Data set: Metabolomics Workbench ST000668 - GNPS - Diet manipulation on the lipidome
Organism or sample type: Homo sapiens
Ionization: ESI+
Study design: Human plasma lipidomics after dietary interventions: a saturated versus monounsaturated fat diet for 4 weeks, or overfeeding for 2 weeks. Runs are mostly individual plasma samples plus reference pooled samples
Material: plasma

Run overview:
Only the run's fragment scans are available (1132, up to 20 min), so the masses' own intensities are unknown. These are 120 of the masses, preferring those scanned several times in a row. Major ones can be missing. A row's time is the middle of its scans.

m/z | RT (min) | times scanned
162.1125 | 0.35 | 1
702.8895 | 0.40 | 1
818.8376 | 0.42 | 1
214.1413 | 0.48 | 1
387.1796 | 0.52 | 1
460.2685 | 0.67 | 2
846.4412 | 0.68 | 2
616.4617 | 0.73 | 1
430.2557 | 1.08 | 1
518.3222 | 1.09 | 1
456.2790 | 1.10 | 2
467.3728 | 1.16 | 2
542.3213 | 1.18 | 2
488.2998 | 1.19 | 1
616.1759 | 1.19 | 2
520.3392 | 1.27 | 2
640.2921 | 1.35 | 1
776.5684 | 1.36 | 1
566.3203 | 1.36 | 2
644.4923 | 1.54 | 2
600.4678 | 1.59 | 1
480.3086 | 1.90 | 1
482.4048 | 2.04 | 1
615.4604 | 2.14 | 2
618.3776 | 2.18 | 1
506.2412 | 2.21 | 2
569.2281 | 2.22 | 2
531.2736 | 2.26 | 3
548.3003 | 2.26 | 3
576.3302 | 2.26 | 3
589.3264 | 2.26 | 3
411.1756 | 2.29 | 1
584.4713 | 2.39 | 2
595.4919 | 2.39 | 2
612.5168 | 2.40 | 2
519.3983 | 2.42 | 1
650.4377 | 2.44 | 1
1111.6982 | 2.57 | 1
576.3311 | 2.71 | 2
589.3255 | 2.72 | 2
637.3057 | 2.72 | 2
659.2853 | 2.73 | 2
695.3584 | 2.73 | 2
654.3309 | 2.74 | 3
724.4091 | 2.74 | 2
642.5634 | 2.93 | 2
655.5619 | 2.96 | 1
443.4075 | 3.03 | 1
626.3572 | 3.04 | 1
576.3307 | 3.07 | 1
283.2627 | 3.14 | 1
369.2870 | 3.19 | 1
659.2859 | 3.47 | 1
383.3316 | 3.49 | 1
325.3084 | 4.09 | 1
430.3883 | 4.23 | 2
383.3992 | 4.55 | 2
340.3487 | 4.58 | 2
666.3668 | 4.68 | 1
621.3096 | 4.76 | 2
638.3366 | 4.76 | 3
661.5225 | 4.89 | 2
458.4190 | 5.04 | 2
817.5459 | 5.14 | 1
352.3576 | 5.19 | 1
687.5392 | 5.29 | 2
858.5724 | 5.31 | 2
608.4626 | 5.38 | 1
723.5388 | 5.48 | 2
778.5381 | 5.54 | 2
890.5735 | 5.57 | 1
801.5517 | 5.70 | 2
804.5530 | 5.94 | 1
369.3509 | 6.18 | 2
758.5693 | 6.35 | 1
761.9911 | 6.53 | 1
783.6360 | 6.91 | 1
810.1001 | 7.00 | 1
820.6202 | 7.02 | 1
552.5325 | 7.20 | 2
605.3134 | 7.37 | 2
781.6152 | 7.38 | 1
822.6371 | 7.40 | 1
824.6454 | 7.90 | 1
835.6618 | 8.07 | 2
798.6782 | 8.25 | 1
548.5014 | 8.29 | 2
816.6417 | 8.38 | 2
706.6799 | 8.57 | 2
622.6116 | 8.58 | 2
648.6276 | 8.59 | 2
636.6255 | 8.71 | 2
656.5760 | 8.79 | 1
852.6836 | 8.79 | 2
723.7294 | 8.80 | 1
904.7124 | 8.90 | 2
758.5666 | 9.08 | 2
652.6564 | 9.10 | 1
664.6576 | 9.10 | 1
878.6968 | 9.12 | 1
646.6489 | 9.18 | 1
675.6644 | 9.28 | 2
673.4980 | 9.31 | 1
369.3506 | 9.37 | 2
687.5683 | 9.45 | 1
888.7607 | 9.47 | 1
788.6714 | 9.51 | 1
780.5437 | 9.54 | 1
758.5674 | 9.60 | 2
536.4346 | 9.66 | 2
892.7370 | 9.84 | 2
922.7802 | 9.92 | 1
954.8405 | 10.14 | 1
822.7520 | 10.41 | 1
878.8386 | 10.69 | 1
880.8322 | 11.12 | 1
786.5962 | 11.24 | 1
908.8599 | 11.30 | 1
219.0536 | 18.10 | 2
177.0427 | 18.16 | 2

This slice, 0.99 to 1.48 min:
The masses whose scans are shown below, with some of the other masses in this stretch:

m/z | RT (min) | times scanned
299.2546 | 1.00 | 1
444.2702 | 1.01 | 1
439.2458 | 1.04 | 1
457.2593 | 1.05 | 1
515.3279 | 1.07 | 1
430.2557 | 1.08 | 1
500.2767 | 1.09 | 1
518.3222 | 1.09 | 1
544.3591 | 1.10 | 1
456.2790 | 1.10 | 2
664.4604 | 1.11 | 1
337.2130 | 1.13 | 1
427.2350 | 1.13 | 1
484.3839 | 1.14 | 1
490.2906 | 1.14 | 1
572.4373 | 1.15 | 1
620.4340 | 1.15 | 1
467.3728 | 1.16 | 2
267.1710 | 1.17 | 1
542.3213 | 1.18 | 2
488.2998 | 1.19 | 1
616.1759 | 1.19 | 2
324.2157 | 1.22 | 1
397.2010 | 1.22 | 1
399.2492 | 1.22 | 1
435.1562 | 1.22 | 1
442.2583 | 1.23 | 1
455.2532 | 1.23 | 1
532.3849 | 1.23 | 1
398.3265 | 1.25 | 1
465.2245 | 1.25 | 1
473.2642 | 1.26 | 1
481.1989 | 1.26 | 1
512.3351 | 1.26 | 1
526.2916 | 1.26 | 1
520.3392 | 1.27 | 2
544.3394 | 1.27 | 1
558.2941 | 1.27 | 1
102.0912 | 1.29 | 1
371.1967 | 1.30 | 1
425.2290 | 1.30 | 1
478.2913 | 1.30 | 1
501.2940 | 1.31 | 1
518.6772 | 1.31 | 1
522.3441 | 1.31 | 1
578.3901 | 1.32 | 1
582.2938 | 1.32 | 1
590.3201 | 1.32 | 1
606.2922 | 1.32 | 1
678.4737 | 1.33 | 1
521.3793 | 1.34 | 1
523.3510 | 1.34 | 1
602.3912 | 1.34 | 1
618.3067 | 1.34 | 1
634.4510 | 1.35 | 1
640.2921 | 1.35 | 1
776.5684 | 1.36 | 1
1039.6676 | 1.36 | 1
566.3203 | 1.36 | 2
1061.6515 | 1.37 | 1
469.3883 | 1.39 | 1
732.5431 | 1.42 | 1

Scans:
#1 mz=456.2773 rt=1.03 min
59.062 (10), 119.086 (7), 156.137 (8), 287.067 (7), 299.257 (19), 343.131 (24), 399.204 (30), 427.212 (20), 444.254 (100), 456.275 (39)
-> Low-mass fragments fit 119.086 C9H11+.

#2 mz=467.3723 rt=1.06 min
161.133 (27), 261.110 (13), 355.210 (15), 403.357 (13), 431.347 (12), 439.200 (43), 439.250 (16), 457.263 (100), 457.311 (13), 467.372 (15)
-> Ion formula probably C28H51O5+. Some main peaks are unassigned, so the spectrum may be mixed.

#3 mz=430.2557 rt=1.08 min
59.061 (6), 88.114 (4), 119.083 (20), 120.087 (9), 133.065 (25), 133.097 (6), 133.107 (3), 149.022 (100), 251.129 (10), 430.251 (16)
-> Low-mass fragments fit 133.097 C5H13N2O2+, 59.061 C2H7N2+.

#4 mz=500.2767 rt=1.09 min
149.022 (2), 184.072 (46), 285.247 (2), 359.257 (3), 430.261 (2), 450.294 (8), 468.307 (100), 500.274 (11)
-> Formula candidates: C24H42N3O6S+, score 0.20.

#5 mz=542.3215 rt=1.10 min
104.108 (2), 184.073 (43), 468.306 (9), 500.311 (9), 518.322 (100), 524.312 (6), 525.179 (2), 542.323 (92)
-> [M+H]+ of LPC 20:5, C28H48NO7P (rule-based lipid annotation). The chain is known only by its carbons and double bonds.
Peak assignments:
  542.323 C28H49NO7P+ precursor
  524.312 C28H47NO6P+ (H2O lost)
  500.311 C26H47NO6P+ (C2H2O lost)
  184.073 C5H15NO4P+

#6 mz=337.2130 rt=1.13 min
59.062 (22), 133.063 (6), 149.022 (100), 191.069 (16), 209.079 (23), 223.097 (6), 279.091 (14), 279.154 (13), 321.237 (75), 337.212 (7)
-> Ion formula probably C18H34KO3+. This ion alone may not settle the call. Some main peaks are unassigned, so the spectrum may be mixed.

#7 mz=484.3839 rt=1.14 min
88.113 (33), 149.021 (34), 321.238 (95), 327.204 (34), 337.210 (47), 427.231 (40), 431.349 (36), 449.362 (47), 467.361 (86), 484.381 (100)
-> Losses from the precursor: NH3 to 467.361. Low-mass fragments fit 88.113 C5H14N+. Formula candidates: C23H55N3O5P+, score 0.23.

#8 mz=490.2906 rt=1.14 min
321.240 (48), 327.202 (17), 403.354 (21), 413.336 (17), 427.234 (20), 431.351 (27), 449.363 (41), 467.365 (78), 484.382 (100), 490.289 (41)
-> Ion formula probably C22H46NNaO7P+. This ion alone may not settle the call. Some main peaks are unassigned, so the spectrum may be mixed.

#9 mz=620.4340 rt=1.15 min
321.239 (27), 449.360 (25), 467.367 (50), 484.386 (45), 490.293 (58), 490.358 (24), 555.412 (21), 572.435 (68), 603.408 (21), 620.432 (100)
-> Losses from the precursor: NH3 to 603.408.

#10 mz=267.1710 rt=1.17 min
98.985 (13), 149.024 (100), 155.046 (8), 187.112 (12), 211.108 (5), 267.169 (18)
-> Ion formula probably C12H28O4P+. Some main peaks are unassigned, so the spectrum may be mixed.

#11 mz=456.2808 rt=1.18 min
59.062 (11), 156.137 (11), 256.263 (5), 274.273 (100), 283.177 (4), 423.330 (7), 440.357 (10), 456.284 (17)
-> Formula candidates: C20H42NO10+, score 0.13.

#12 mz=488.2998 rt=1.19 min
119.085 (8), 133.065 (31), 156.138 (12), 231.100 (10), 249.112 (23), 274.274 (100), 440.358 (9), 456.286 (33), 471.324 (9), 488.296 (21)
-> Ion formula probably C28H42NO6+. Estimated probability 0.66.
Peak assignments:
  488.296 C28H42NO6+ precursor
  274.274 C16H36NO2+
  249.112 C14H17O4+
  231.100 C14H15O3+
  156.138 C9H18NO+
  133.065 C9H9O+
  119.085 C9H11+

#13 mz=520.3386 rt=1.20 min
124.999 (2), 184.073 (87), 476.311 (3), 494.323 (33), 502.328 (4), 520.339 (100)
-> Tentatively the lipid LPC 18:2 (C26H50NO7P, [M+H]+). Estimated probability 0.68.
Peak assignments:
  520.339 C26H51NO7P+ precursor
  502.328 C26H49NO6P+ (H2O lost)
  494.323 C24H49NO7P+ (C2H2 lost)
  184.073 C5H15NO4P+

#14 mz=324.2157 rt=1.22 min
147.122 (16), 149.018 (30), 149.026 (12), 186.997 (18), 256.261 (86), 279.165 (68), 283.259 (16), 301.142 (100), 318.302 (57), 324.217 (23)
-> Ion formula probably C18H30NO4+. This scan alone may not settle the call. Some main peaks are unassigned, so the spectrum may be mixed.

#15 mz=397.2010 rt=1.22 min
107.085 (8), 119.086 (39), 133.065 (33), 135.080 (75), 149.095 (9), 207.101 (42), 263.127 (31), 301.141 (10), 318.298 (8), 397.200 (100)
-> Ion formula probably C24H29O5+. Estimated probability 0.58.
Peak assignments:
  397.200 C24H29O5+ precursor
  263.127 C15H19O4+
  207.101 C12H15O3+
  149.095 C10H13O+
  135.080 C9H11O+
  133.065 C9H9O+
  119.086 C9H11+
  107.085 C8H11+
Structure candidates for C24H30O6 [M+H-H2O]+, most likely first:
  Dimethyldibenzylidene sorbitol, Cc1ccc(C2OC3COC(c4ccc(C)c(C)c4)OC3C(C(O)CO)O2)cc1C (10%)
  Cc1cc(C)cc(C2OC3COC(c4cc(C)cc(C)c4)OC3C(C(O)CO)O2)c1 (3%)
  something else (87%)

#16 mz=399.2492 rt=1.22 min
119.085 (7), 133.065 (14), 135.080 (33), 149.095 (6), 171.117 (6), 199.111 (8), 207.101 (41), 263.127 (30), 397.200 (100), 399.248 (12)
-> Composition C18H40O7P+; not identified further. This scan alone may not settle the call.

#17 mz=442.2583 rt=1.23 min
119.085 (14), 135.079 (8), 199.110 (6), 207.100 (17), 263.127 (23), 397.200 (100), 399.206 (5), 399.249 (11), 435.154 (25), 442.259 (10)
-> Ion formula probably C26H36NO5+. This ion alone may not settle the call. Estimated probability 0.60.
Peak assignments:
  442.259 C26H36NO5+ precursor
  397.200 C24H29O5+ (C2H7N lost)
  263.127 C15H19O4+
  135.079 C9H11O+
  119.085 C9H11+

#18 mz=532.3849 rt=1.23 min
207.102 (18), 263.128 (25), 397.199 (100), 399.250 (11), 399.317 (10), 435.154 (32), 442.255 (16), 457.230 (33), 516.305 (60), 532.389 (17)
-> Ion formula probably C28H54NO8+. This scan alone may not settle the call. Some main peaks are unassigned, so the spectrum may be mixed.

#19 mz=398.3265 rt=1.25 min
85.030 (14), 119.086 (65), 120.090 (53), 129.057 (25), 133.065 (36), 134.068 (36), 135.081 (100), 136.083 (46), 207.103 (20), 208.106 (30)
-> Ion formula probably C23H44NO4+. Estimated probability 0.57.
Peak assignments:
  207.103 C12H15O3+
  135.081 C9H11O+
  133.065 C9H9O+
  129.057 C9H7N+•
  119.086 C9H11+

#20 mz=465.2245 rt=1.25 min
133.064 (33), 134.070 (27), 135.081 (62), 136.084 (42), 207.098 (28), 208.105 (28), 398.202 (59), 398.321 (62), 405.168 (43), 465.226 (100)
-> Ion formula probably C26H34NaO6+. This ion alone may not settle the call. Estimated probability 0.66.
Peak assignments:
  465.226 C26H34NaO6+ precursor
  405.168 C23H26NaO5+ (C3H8O lost)
  207.098 C10H16NaO3+
  135.081 C9H11O+
  133.064 C9H9O+

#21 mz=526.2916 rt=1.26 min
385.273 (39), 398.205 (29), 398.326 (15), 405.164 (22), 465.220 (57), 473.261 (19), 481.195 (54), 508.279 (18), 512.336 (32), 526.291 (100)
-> Ion formula probably C27H45NO7P+.

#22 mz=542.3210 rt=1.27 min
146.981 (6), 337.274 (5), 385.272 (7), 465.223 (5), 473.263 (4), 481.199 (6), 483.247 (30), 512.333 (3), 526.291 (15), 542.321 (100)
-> Tentatively the lipid LPC 18:2 (C26H50NO7P, [M+Na]+). Estimated probability 0.59.
Peak assignments:
  542.321 C26H50NNaO7P+ precursor
  526.291 C25H46NNaO7P+ (CH4 lost)
  483.247 C23H41NaO7P+ (C3H9N lost)
  337.274 C21H37O3+
  146.981 C2H5NaO4P+

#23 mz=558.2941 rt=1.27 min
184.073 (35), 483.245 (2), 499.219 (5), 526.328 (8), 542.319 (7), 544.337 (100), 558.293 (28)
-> Comes out with scan 13, and the two masses fit one molecule, C26H50NO7P, as [M+H]+ there and [M+K]+ here. The ion is then C26H50KNO7P+.

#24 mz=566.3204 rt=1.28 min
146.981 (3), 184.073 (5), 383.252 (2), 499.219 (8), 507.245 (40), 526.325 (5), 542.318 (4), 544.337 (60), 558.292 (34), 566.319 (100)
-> Composition C28H50NNaO7P+; not identified further.

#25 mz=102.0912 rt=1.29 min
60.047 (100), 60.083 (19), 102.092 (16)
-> Ion formula probably C5H12NO+. Some main peaks are unassigned, so the spectrum may be mixed.

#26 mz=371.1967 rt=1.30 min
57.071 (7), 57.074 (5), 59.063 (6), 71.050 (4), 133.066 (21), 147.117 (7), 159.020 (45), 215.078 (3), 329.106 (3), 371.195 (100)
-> Low-mass fragments fit 147.117 C11H15+, 71.050 C4H7O+. Formula candidates: C21H27N2O4+, score 0.20; C19H32O5P+, score 0.09.

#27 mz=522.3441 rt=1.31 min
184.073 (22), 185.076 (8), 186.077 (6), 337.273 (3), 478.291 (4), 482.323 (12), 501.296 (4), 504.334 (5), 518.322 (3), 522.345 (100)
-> Losses from the precursor: H2O to 504.334.

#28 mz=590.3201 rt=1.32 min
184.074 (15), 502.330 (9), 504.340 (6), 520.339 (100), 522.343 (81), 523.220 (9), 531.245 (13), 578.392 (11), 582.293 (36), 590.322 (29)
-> Ion formula probably C30H50NNaO7P+.

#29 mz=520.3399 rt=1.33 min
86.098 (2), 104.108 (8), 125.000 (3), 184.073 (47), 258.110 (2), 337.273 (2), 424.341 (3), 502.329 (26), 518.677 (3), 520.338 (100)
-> lysophosphatidylcholine; LPC 18:2; C26H50NO7P; [M+H]+.
Peak assignments:
  520.338 C26H51NO7P+ precursor
  502.329 C26H49NO6P+ (H2O lost)
  424.341 C25H46NO4+ (CH5O3P lost)
  337.273 C21H37O3+
  184.073 C5H15NO4P+
  125.000 C2H6O4P+
  104.108 C5H14NO+

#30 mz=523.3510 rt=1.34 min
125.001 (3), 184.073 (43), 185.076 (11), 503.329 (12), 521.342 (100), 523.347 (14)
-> Ion formula probably C25H52N2O7P+. Some main peaks are unassigned, so the spectrum may be mixed.

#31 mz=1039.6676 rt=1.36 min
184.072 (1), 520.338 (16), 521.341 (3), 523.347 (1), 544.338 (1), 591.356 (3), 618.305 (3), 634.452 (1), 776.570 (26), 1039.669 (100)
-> Tentatively the lipid LPC 18:2 (C26H50NO7P, [2M+H]+). This ion alone may not settle the call. Estimated probability 0.53.

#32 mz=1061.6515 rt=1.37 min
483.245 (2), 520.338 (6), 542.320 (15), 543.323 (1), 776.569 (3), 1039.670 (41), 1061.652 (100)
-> Elutes with scan 31, and together they fit one molecule, C26H50NO7P, as [2M+H]+ there and [2M+Na]+ here. So this ion is probably C52H100N2NaO14P2+.

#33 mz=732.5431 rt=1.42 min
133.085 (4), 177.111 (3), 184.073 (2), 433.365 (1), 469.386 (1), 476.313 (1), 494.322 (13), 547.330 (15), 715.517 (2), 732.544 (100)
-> Ion C36H78NO13+, likely [M+NH4]+ of C36H74O13; structure open. This scan alone may not settle the call. Estimated probability 0.72.
Peak assignments:
  732.544 C36H78NO13+ precursor
  715.517 C36H75O13+ (NH3 lost)
  547.330 C24H51O13+
  177.111 C8H17O4+
  133.085 C6H13O3+
Structure candidates for C36H74O13 [M+NH4]+, most likely first:
  CCCCCCCCCCCCOCCOCCOCCOCCOCCOCCOCCOCCOCCOCCOCCOCCO (31%)
  something else (69%)

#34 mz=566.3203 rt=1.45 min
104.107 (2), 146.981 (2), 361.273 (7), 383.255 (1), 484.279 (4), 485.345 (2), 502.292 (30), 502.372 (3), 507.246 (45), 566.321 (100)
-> Probably LPC 20:4, C28H50NO7P, as [M+Na]+. Estimated probability 0.79.
Peak assignments:
  566.321 C28H50NNaO7P+ precursor
  507.246 C25H41NaO7P+ (C3H9N lost)

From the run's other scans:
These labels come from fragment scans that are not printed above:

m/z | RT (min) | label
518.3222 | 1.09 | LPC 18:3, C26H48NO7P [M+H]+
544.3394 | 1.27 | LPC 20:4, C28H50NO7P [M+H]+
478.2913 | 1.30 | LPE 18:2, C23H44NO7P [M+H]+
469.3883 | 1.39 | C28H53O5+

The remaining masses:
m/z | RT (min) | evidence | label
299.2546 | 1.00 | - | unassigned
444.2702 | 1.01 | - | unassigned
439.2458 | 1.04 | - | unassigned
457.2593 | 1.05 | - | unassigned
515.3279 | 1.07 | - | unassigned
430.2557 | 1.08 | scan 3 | unassigned
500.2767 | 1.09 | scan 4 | unassigned
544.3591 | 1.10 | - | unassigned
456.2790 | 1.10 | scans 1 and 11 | unassigned
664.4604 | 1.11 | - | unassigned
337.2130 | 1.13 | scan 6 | tentatively C18H34KO3+ (the spectrum may be mixed)
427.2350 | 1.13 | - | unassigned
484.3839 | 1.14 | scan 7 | unassigned
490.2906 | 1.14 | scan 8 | tentatively C22H46NNaO7P+ (the spectrum may be mixed)
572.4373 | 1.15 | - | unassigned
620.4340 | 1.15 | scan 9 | unassigned
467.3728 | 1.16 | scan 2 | tentatively C28H51O5+ (the spectrum may be mixed)
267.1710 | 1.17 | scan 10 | tentatively C12H28O4P+ (the spectrum may be mixed)
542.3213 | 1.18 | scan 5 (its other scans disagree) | LPC 20:5, C28H48NO7P [M+H]+
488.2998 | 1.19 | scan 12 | tentatively C28H42NO6+
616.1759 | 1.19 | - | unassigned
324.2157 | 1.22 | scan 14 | tentatively C18H30NO4+ (the spectrum may be mixed)
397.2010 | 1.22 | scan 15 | tentatively C24H29O5+
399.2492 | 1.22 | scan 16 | probably C18H40O7P+
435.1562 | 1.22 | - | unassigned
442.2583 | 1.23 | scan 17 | tentatively C26H36NO5+
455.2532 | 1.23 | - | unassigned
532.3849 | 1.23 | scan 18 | tentatively C28H54NO8+ (the spectrum may be mixed)
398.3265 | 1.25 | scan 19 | tentatively C23H44NO4+
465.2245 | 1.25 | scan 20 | tentatively C26H34NaO6+
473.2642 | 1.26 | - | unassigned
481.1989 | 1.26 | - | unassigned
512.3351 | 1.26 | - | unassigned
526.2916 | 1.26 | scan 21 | tentatively C27H45NO7P+
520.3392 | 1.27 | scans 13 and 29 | LPC 18:2, C26H50NO7P [M+H]+
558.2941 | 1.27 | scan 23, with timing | probably [M+K]+ of the molecule that gives 520.3392 (LPC 18:2)
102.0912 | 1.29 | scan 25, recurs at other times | tentatively C5H12NO+ (the spectrum may be mixed) (perhaps background, or a peak's tail)
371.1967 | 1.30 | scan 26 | unassigned
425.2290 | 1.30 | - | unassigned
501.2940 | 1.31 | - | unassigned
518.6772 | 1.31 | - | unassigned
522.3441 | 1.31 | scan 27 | unassigned
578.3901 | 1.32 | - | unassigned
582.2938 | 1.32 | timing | probably [M+K]+ of the molecule that gives 566.3203 (likely LPC 20:4)
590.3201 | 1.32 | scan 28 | tentatively C30H50NNaO7P+
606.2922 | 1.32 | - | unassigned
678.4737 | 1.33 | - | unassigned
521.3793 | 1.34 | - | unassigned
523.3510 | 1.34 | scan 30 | tentatively C25H52N2O7P+ (the spectrum may be mixed)
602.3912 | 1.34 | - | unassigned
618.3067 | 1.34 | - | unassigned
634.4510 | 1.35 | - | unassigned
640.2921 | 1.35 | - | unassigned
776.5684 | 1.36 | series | probably an ethoxylated polymer, in a series 44.026 Da apart in neutral mass
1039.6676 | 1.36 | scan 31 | tentatively LPC 18:2, C26H50NO7P [2M+H]+
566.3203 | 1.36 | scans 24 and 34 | likely LPC 20:4, C28H50NO7P [M+Na]+
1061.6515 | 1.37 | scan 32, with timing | probably [2M+Na]+ of the molecule that gives 1039.6676 (tentatively LPC 18:2)
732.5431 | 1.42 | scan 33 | probably C36H74O13 [M+NH4]+, in a PEG-type series, so probably a contaminant

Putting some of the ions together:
- At 1.27 min, 2 masses probably come from one molecule, LPC 18:2 (C26H50NO7P): 520.3392 [M+H]+ and 558.2941 [M+K]+.
- At 1.36 min, 2 masses probably come from one molecule, tentatively LPC 18:2 (C26H50NO7P): 1039.6676 [2M+H]+ and 1061.6515 [2M+Na]+.
- At 1.36 min, 2 masses probably come from one molecule, likely LPC 20:4 (C28H50NO7P): 566.3203 [M+Na]+ and 582.2938 [M+K]+.